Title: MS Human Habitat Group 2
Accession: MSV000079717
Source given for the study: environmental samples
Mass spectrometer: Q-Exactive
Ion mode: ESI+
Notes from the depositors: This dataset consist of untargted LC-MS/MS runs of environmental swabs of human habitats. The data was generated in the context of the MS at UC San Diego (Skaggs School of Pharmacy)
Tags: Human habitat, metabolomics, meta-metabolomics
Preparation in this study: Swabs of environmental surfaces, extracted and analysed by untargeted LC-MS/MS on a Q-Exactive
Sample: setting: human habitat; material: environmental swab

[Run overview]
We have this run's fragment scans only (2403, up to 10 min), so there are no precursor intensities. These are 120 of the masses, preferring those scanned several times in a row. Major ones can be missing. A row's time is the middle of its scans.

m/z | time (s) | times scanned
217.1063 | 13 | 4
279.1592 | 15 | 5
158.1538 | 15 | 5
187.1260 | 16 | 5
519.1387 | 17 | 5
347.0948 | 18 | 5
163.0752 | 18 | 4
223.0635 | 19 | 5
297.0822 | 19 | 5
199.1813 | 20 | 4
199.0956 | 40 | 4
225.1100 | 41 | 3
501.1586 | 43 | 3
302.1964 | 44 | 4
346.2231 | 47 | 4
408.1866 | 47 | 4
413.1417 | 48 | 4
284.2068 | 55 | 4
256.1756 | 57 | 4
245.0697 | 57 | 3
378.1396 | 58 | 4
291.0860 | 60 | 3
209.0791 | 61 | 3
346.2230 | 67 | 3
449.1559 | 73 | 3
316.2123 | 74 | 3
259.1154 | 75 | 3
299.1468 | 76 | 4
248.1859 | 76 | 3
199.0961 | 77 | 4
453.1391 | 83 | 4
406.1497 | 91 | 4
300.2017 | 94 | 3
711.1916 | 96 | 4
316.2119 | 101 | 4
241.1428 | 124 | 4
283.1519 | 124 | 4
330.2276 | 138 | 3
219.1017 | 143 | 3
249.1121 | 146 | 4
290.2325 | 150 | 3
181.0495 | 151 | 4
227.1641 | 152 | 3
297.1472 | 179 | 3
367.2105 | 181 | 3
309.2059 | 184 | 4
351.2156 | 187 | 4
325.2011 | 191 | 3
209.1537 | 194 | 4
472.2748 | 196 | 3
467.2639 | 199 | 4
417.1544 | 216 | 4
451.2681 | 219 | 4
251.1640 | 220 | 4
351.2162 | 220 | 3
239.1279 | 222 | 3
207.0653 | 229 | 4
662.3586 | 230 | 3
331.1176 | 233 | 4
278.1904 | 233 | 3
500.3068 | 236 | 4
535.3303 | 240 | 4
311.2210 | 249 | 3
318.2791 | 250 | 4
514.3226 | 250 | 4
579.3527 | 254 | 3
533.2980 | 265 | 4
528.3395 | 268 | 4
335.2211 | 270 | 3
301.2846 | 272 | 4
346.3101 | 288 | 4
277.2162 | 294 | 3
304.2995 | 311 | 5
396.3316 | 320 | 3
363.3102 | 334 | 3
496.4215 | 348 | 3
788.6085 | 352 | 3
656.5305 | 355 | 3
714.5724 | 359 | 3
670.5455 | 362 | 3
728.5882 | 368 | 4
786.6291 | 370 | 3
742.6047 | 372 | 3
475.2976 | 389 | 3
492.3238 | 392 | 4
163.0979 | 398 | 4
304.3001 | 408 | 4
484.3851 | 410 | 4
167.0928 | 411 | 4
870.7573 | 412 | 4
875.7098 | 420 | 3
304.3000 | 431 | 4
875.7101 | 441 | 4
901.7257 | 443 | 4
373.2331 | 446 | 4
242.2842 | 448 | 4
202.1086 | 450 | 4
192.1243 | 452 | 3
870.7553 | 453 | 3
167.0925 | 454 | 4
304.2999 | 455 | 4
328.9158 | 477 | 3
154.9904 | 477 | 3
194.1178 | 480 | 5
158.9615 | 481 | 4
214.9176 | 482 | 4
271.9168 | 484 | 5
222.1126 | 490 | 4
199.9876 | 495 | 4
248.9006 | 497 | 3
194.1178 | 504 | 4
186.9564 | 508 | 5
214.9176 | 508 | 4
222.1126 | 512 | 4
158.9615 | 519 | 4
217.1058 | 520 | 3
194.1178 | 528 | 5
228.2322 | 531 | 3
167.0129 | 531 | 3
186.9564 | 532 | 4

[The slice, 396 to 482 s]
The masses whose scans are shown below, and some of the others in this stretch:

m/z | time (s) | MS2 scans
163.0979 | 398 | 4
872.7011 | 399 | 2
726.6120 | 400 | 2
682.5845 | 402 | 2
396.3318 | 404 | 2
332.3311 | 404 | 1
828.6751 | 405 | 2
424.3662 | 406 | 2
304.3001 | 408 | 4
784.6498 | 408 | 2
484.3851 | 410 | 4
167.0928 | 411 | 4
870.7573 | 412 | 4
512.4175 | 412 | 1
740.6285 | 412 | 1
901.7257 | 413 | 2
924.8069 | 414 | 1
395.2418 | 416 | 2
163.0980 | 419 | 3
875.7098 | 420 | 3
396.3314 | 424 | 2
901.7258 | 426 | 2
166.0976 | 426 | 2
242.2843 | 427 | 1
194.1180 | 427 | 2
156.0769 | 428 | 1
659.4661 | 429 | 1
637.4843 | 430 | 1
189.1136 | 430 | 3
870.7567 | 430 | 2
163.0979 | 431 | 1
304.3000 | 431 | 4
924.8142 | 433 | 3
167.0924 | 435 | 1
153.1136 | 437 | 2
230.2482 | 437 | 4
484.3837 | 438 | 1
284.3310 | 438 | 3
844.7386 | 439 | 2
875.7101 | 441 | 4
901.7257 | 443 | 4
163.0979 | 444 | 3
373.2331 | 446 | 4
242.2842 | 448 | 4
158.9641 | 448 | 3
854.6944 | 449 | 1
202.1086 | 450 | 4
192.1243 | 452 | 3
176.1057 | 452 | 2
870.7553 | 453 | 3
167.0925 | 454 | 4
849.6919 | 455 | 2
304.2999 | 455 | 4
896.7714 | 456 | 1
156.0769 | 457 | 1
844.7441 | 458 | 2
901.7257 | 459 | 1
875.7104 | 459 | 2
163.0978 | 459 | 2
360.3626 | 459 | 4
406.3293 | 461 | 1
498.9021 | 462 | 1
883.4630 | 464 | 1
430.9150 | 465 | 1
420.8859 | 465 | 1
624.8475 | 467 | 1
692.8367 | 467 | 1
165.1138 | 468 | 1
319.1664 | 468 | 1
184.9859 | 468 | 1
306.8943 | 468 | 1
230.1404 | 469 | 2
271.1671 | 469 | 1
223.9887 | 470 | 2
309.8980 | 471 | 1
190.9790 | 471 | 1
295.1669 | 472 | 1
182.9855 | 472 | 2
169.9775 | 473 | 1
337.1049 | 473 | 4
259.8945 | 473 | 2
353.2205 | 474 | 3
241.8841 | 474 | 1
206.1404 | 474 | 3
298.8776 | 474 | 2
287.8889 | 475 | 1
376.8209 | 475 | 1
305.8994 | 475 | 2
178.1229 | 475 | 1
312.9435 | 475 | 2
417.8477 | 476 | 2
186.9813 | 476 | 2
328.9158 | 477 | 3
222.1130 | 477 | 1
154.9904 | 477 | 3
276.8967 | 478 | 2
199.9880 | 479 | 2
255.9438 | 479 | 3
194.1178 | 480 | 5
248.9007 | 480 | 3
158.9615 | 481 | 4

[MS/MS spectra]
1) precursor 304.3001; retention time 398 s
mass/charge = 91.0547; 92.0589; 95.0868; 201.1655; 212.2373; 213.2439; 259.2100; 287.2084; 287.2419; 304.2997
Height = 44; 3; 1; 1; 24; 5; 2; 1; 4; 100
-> Benzododecinium, CCCCCCCCCCCC[N+](C)(C)Cc1ccccc1 or a close isomer (C21H38N, [M]+). A better scan would help confirm this.
Peak assignments:
304.2997 = precursor
212.2373 = C14H30N+ loss of C7H8
91.0547 = C7H7+

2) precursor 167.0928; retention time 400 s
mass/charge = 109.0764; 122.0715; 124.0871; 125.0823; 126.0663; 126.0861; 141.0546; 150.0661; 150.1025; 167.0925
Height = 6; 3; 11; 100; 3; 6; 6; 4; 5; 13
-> Composition C7H11N4O+; not identified further. Class: Organonitrogen compounds.
Peak assignments:
167.0925 = precursor
125.0823 = C5H9N4+ loss of C2H2O
124.0871 = C6H10N3+ loss of HNCO
109.0764 = C6H9N2+ loss of CH2N2O

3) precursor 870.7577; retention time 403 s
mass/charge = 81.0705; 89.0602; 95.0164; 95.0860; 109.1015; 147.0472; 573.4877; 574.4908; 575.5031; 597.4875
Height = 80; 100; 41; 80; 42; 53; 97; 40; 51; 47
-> Level 3: TG 52:5 | C55H96O6 | [M+NH4]+. Sum composition; the individual chains are not resolved.
Peak assignments:
597.4875 = C39H65O4+
575.5031 = C37H67O4+
573.4877 = C37H65O4+
109.1015 = C8H13+
95.0860 = C7H11+
81.0705 = C6H9+

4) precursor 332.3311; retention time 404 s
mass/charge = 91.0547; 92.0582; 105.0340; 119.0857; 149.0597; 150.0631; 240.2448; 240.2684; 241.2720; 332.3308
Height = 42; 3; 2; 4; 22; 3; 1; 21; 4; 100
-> Composition C23H42N+; not identified further. Class: Benzene and substituted derivatives.
Peak assignments:
332.3308 = precursor
240.2684 = C16H34N+ loss of C7H8
119.0857 = C9H11+
91.0547 = C7H7+

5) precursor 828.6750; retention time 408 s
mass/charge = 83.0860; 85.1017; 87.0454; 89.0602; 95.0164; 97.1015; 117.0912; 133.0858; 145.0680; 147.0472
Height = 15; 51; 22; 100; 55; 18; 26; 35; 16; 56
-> Ion formula probably C44H94NO12+. A better scan would help confirm this.
Peak assignments:
117.0912 = C6H13O2+
97.1015 = C7H13+
85.1017 = C6H13+
83.0860 = C6H11+

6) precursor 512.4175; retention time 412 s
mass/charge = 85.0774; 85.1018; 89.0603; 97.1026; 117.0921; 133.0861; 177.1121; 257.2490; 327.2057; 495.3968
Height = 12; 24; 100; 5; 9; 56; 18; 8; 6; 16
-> Small ions: 89.0603 C4H9O2+, 85.1018 C6H13+. Often a marker: 89.0603 (polyethylene glycol unit); isomers are possible.

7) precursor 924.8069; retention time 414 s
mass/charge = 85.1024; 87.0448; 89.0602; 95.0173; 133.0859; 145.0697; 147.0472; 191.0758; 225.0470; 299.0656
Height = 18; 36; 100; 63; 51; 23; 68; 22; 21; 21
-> Small ions: 89.0602 C4H9O2+, 87.0448 C4H7O2+. Often a marker: 89.0602 (polyethylene glycol unit); isomers are possible.

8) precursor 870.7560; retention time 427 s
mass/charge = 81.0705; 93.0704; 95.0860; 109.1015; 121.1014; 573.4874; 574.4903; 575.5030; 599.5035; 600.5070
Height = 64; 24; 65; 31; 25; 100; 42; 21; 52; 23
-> [M+NH4]+ of TG 52:5, C55H96O6 (rule-based lipid annotation). Sum composition; the individual chains are not resolved.
Peak assignments:
599.5035 = C39H67O4+
575.5030 = C37H67O4+
573.4874 = C37H65O4+
121.1014 = C9H13+
109.1015 = C8H13+
95.0860 = C7H11+
93.0704 = C7H9+
81.0705 = C6H9+

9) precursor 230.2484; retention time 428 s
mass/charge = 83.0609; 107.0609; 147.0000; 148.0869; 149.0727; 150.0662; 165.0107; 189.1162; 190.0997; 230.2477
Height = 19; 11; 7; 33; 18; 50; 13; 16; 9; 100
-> Ion formula probably C14H32NO+. A better scan would help confirm this. Much of the strong signal is not assigned to this ion.

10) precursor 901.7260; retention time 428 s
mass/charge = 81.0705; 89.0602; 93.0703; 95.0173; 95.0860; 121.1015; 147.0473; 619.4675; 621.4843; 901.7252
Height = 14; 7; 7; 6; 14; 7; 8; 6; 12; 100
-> Ion formula probably C57H98NaO6+.
Peak assignments:
901.7252 = precursor
621.4843 = C39H66NaO4+
121.1015 = C9H13+
95.0860 = C7H11+
93.0703 = C7H9+
81.0705 = C6H9+

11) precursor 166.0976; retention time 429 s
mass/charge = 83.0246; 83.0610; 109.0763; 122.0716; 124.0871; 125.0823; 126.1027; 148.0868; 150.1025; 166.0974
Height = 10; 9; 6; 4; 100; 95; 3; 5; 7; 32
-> Ion C8H12N3O+, likely [M+H]+ of C8H11N3O; structure open.
Structure candidates for C8H11N3O [M+H]+, most likely first:
N-(2,5-dimethylpyrimidin-4-yl)acetamide, CC(=O)Nc1nc(C)ncc1C (in silico) (9%)
CC(=O)Nc1cnc(C)nc1C (in silico) (4%)
CC(=O)Nc1nc(C)cnc1C (in silico) (4%)
none of these (83%)
Peak assignments:
166.0974 = precursor
148.0868 = C8H10N3+ loss of H2O
124.0871 = C6H10N3+ loss of C2H2O
109.0763 = C6H9N2+ loss of C2H3NO
83.0610 = C4H7N2+ loss of C4H5NO
83.0246 = C3H3N2O+ loss of C5H9N

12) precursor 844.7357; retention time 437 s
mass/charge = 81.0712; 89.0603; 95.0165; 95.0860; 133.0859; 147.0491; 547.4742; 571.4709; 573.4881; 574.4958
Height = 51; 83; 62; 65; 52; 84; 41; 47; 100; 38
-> [M+NH4]+ of TG 50:4, C53H94O6 (rule-based lipid annotation).
Peak assignments:
574.4958 = C37H66O4+•
573.4881 = C37H65O4+
571.4709 = C37H63O4+
547.4742 = C35H63O4+
95.0860 = C7H11+

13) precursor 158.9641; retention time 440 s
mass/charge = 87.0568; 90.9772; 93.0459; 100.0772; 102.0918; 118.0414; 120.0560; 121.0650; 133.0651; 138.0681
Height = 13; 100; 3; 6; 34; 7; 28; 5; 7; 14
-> No confident match or formula.

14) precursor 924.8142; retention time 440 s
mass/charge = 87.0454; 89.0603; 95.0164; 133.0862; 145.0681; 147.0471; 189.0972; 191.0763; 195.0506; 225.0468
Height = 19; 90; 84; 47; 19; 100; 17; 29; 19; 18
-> Small ions: 89.0603 C4H9O2+. Often a marker: 89.0603 (polyethylene glycol unit); isomers are possible.

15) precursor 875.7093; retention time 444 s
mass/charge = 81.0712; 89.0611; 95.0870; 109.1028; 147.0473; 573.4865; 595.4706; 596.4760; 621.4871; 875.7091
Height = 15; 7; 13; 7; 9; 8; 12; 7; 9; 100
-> Composition C55H96NaO6+; not identified further.

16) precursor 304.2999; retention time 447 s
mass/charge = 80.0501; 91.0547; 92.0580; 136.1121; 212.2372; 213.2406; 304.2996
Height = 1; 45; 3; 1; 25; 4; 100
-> Composition C21H38N+; not identified further. Class: Benzene and substituted derivatives.
Peak assignments:
304.2996 = precursor
212.2372 = C14H30N+ loss of C7H8
91.0547 = C7H7+

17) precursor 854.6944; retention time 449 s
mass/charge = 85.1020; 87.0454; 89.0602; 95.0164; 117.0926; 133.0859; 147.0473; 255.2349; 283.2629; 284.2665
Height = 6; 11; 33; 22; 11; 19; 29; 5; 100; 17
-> Small ions: 89.0602 C4H9O2+. Often a marker: 89.0602 (polyethylene glycol unit); isomers are possible.

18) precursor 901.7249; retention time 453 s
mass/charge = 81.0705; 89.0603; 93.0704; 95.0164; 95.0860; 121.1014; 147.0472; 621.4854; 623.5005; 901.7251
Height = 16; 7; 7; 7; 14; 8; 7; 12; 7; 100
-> Ion C57H98NaO6+, likely [M+Na]+ of C57H98O6; structure open. Class: Glycerolipids.
Peak assignments:
901.7251 = precursor
623.5005 = C39H68NaO4+
621.4854 = C39H66NaO4+
121.1014 = C9H13+
95.0860 = C7H11+
93.0704 = C7H9+
81.0705 = C6H9+

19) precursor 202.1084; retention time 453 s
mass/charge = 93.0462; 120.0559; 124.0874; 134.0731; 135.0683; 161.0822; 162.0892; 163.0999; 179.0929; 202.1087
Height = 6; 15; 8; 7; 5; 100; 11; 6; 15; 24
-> Ion formula probably C10H12N5+. Another ion of the same compound would help confirm this.
Peak assignments:
202.1087 = precursor
161.0822 = C8H9N4+ loss of C2H3N
124.0874 = C6H10N3+ loss of C4H2N2
120.0559 = C6H6N3+ loss of C4H6N2

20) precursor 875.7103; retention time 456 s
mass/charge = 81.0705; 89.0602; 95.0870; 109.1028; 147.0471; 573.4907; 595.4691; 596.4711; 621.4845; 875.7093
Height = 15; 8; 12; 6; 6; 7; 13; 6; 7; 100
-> Ion C55H96NaO6+, likely [M+Na]+ of C55H96O6; structure open.

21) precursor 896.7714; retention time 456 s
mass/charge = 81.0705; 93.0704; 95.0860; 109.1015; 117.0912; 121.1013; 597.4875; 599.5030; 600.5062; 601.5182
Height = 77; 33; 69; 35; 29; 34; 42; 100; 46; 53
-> Lipid: TG 54:6 (C57H98O6, [M+NH4]+). Sum composition; the individual chains are not resolved.
Peak assignments:
601.5182 = C39H69O4+
599.5030 = C39H67O4+
597.4875 = C39H65O4+
121.1013 = C9H13+
117.0912 = C6H13O2+
109.1015 = C8H13+
95.0860 = C7H11+
93.0704 = C7H9+
81.0705 = C6H9+

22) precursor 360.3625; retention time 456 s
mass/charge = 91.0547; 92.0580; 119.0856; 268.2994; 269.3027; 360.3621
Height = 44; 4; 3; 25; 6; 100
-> [M]+ of C25H46N; probably Cetalkonium, CCCCCCCCCCCCCCCC[N+](C)(C)Cc1ccccc1 or a near isomer. Class: Benzene and substituted derivatives.
Peak assignments:
360.3621 = precursor
268.2994 = C18H38N+ loss of C7H8
119.0856 = C9H11+
91.0547 = C7H7+

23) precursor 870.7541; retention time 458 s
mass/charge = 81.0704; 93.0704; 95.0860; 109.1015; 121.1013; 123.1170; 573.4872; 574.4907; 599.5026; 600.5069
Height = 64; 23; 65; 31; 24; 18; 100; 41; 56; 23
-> Lipid: TG 52:5 (C55H96O6, [M+NH4]+).
Peak assignments:
599.5026 = C39H67O4+
573.4872 = C37H65O4+
123.1170 = C9H15+
121.1013 = C9H13+
109.1015 = C8H13+
95.0860 = C7H11+
93.0704 = C7H9+
81.0704 = C6H9+

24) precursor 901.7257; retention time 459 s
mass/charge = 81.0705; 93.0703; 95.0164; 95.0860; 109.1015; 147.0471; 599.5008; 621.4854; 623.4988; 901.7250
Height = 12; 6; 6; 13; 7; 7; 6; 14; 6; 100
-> Ion formula probably C57H98NaO6+.
Peak assignments:
901.7250 = precursor
621.4854 = C39H66NaO4+
599.5008 = C37H68NaO4+
109.1015 = C8H13+
95.0860 = C7H11+
93.0703 = C7H9+
81.0705 = C6H9+

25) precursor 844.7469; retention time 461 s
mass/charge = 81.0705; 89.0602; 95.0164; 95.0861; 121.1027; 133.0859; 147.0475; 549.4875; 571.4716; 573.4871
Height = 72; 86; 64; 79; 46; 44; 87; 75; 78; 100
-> Small ions: 95.0861 C7H11+, 89.0602 C4H9O2+, 81.0705 C6H9+. Often a marker: 89.0602 (polyethylene glycol unit); isomers are possible.

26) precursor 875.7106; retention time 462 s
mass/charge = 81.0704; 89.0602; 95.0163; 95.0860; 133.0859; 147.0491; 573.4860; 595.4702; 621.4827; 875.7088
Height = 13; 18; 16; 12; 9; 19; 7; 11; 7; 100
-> Ion formula probably C55H96NaO6+.

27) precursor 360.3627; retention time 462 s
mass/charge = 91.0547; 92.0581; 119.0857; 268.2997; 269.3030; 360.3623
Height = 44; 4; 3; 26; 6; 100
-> [M]+ of C25H46N; probably Cetalkonium, CCCCCCCCCCCCCCCC[N+](C)(C)Cc1ccccc1 or a near isomer. Class: Benzene and substituted derivatives.
Peak assignments:
360.3623 = precursor
268.2997 = C18H38N+ loss of C7H8
119.0857 = C9H11+
91.0547 = C7H7+

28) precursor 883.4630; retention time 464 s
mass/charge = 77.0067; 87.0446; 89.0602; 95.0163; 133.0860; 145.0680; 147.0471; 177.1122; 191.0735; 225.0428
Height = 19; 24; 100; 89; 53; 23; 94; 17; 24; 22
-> Small ions: 89.0602 C4H9O2+, 87.0446 C4H7O2+. Often a marker: 89.0602 (polyethylene glycol unit); isomers are possible.

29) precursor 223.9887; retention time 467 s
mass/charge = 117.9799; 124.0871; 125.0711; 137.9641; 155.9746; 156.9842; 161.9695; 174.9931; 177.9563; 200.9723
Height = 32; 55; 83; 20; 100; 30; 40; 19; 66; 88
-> Likely inorganic or metal-containing ion.

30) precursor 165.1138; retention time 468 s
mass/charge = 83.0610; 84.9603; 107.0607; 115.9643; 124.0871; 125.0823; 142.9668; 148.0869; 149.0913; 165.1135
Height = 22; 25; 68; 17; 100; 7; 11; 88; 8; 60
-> Composition C8H13N4+; not identified further.
Peak assignments:
165.1135 = precursor
148.0869 = C8H10N3+ loss of NH3
125.0823 = C5H9N4+ loss of C3H4
124.0871 = C6H10N3+ loss of C2H3N
107.0607 = C6H7N2+ loss of C2H6N2
83.0610 = C4H7N2+ loss of C4H6N2

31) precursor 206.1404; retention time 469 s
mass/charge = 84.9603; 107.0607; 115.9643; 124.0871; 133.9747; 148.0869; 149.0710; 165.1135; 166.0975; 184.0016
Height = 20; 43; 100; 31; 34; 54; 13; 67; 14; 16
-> Ion formula probably C10H16N5+. A better scan would help confirm this.

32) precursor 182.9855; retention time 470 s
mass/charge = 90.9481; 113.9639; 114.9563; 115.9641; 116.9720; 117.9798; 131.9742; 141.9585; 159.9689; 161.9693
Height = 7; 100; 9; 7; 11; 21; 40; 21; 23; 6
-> Likely inorganic or metal-containing ion.

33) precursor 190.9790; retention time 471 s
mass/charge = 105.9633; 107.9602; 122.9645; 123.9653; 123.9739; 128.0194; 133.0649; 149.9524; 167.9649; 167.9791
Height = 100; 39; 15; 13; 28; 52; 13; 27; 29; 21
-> Likely inorganic or metal-containing ion.

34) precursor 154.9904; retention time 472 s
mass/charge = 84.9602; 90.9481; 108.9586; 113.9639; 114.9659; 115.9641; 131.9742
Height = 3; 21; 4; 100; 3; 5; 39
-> Likely inorganic or metal-containing ion.

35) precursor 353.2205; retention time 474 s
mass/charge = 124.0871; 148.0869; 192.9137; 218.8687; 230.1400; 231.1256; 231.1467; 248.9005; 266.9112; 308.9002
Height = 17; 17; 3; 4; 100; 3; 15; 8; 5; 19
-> Probably not a sample metabolite as such: magnesium adduct ion, MgC13H35N3O4S+.

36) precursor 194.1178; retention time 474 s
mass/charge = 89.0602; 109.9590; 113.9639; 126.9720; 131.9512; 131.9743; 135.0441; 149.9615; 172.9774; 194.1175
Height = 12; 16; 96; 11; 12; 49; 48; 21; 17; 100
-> Ion formula probably C11H16NO2+. Much of the strong signal is not assigned to this ion.

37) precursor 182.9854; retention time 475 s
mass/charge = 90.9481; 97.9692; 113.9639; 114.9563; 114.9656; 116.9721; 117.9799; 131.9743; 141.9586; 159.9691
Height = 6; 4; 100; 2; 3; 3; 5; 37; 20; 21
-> Likely inorganic or metal-containing ion.

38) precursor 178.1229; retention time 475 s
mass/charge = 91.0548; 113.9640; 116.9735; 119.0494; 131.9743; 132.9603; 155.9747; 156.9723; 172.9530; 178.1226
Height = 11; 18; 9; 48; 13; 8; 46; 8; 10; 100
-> Ion formula probably C11H16NO+.

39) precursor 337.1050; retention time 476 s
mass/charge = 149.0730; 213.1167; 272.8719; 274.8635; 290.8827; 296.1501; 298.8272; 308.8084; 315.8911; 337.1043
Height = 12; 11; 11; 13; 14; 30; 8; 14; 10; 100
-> Composition C18H18NaO5+; not identified further. Another ion of the same compound would help confirm this. Much of the strong signal is not assigned to this ion.

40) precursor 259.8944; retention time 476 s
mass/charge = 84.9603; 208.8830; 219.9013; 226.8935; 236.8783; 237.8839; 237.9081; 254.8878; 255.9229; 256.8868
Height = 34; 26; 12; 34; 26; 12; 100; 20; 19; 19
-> Likely inorganic or metal-containing ion.

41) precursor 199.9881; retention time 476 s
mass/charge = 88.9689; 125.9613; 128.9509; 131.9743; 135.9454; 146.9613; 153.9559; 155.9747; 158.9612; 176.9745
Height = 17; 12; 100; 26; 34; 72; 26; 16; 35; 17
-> Likely inorganic or metal-containing ion.

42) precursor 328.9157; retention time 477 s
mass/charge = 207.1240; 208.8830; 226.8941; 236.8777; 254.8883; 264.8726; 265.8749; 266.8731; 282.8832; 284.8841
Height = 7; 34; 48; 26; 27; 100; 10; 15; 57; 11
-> Likely inorganic or metal-containing ion.

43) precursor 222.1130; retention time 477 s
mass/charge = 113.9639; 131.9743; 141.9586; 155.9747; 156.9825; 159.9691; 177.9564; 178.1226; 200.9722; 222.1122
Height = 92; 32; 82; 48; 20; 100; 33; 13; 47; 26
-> Ion formula probably C12H16NO3+. This spectrum alone may not be enough to confirm it. Much of the strong signal is not assigned to this ion.

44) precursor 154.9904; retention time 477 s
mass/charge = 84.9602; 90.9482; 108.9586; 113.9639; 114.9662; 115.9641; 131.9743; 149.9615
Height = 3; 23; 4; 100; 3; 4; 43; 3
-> Likely inorganic or metal-containing ion.

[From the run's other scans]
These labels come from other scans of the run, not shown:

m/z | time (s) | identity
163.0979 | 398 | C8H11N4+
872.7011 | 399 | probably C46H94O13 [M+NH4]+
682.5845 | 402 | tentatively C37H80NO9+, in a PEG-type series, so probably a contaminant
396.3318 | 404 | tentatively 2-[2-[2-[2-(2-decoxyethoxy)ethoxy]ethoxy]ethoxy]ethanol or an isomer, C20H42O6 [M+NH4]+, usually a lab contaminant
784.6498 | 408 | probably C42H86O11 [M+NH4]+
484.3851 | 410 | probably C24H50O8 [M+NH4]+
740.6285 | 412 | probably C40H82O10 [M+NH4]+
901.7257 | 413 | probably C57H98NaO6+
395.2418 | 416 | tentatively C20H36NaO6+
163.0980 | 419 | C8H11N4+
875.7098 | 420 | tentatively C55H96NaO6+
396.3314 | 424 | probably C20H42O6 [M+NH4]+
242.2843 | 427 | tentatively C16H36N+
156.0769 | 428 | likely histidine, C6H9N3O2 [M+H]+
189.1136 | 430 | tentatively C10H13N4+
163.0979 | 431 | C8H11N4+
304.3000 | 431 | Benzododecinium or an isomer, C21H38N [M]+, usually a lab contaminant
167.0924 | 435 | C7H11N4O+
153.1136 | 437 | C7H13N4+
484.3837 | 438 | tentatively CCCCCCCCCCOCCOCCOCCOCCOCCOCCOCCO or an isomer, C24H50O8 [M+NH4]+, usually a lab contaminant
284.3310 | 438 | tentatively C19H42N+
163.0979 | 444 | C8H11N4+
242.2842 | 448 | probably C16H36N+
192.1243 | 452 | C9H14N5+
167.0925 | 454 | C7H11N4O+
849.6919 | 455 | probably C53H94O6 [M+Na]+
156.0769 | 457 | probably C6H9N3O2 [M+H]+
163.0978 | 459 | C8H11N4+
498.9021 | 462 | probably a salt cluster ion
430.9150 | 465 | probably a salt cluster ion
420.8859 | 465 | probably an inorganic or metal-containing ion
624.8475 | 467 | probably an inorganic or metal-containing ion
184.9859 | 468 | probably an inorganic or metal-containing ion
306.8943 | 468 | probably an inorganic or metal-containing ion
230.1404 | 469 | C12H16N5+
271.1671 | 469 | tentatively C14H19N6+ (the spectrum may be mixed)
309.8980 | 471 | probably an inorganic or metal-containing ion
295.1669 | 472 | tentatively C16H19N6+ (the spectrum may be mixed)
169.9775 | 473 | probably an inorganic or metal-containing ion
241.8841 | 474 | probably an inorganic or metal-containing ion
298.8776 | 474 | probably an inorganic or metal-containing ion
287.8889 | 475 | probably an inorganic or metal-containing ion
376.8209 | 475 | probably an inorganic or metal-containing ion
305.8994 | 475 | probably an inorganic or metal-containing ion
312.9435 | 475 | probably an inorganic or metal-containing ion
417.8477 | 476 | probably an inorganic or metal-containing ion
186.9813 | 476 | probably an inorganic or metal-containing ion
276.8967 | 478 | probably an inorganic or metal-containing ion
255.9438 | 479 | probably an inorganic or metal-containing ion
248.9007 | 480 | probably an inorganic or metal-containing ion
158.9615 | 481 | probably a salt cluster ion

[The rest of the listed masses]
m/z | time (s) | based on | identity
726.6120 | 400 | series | probably an ethoxylated polymer, in a series with steps of C2H4O
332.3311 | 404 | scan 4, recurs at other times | C23H42N+ (perhaps background, or a peak's tail)
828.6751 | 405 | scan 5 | tentatively C44H94NO12+
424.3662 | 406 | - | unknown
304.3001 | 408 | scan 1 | likely Benzododecinium or an isomer, C21H38N [M]+, usually a lab contaminant
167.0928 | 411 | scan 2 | C7H11N4O+
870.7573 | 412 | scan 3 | TG 52:5, C55H96O6 [M+NH4]+
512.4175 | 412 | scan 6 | unknown
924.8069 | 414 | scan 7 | unknown
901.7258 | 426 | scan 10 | tentatively C57H98NaO6+
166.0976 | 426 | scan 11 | probably C8H11N3O [M+H]+
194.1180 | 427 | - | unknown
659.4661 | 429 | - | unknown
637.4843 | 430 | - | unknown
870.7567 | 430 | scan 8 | TG 52:5, C55H96O6 [M+NH4]+
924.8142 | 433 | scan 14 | unknown
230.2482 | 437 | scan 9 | tentatively C14H32NO+ (the spectrum may be mixed)
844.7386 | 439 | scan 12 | TG 50:4, C53H94O6 [M+NH4]+
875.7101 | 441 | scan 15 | probably C55H96NaO6+
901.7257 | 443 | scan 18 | probably C57H98O6 [M+Na]+
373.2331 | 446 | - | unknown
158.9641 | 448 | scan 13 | unknown
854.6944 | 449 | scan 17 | unknown
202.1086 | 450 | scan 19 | tentatively C10H12N5+
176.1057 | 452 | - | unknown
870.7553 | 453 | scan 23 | TG 52:5, C55H96O6 [M+NH4]+
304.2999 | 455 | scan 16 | C21H38N+
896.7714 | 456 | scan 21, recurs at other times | TG 54:6, C57H98O6 [M+NH4]+ (perhaps background, or a peak's tail)
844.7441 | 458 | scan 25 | unknown
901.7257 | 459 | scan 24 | tentatively C57H98NaO6+
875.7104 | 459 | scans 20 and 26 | probably C55H96O6 [M+Na]+
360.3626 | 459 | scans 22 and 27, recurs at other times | likely Cetalkonium or an isomer, C25H46N [M]+, usually a lab contaminant (perhaps background, or a peak's tail)
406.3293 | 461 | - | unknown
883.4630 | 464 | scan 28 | unknown
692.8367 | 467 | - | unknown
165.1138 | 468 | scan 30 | C8H13N4+
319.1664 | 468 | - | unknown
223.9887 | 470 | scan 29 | probably an inorganic or metal-containing ion
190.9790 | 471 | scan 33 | probably an inorganic or metal-containing ion
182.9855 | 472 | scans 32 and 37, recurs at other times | probably an inorganic or metal-containing ion (perhaps background, or a peak's tail)
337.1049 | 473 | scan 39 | probably C18H18NaO5+ (the spectrum may be mixed)
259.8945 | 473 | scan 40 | probably an inorganic or metal-containing ion
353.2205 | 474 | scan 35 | probably a magnesium adduct ion
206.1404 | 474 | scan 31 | tentatively C10H16N5+
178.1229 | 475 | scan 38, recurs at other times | tentatively C11H16NO+ (perhaps background, or a peak's tail)
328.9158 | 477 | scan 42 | probably an inorganic or metal-containing ion
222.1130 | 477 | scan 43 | tentatively C12H16NO3+ (the spectrum may be mixed)
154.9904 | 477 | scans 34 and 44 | probably an inorganic or metal-containing ion
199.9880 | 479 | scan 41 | probably an inorganic or metal-containing ion
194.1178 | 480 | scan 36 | tentatively C11H16NO2+ (the spectrum may be mixed)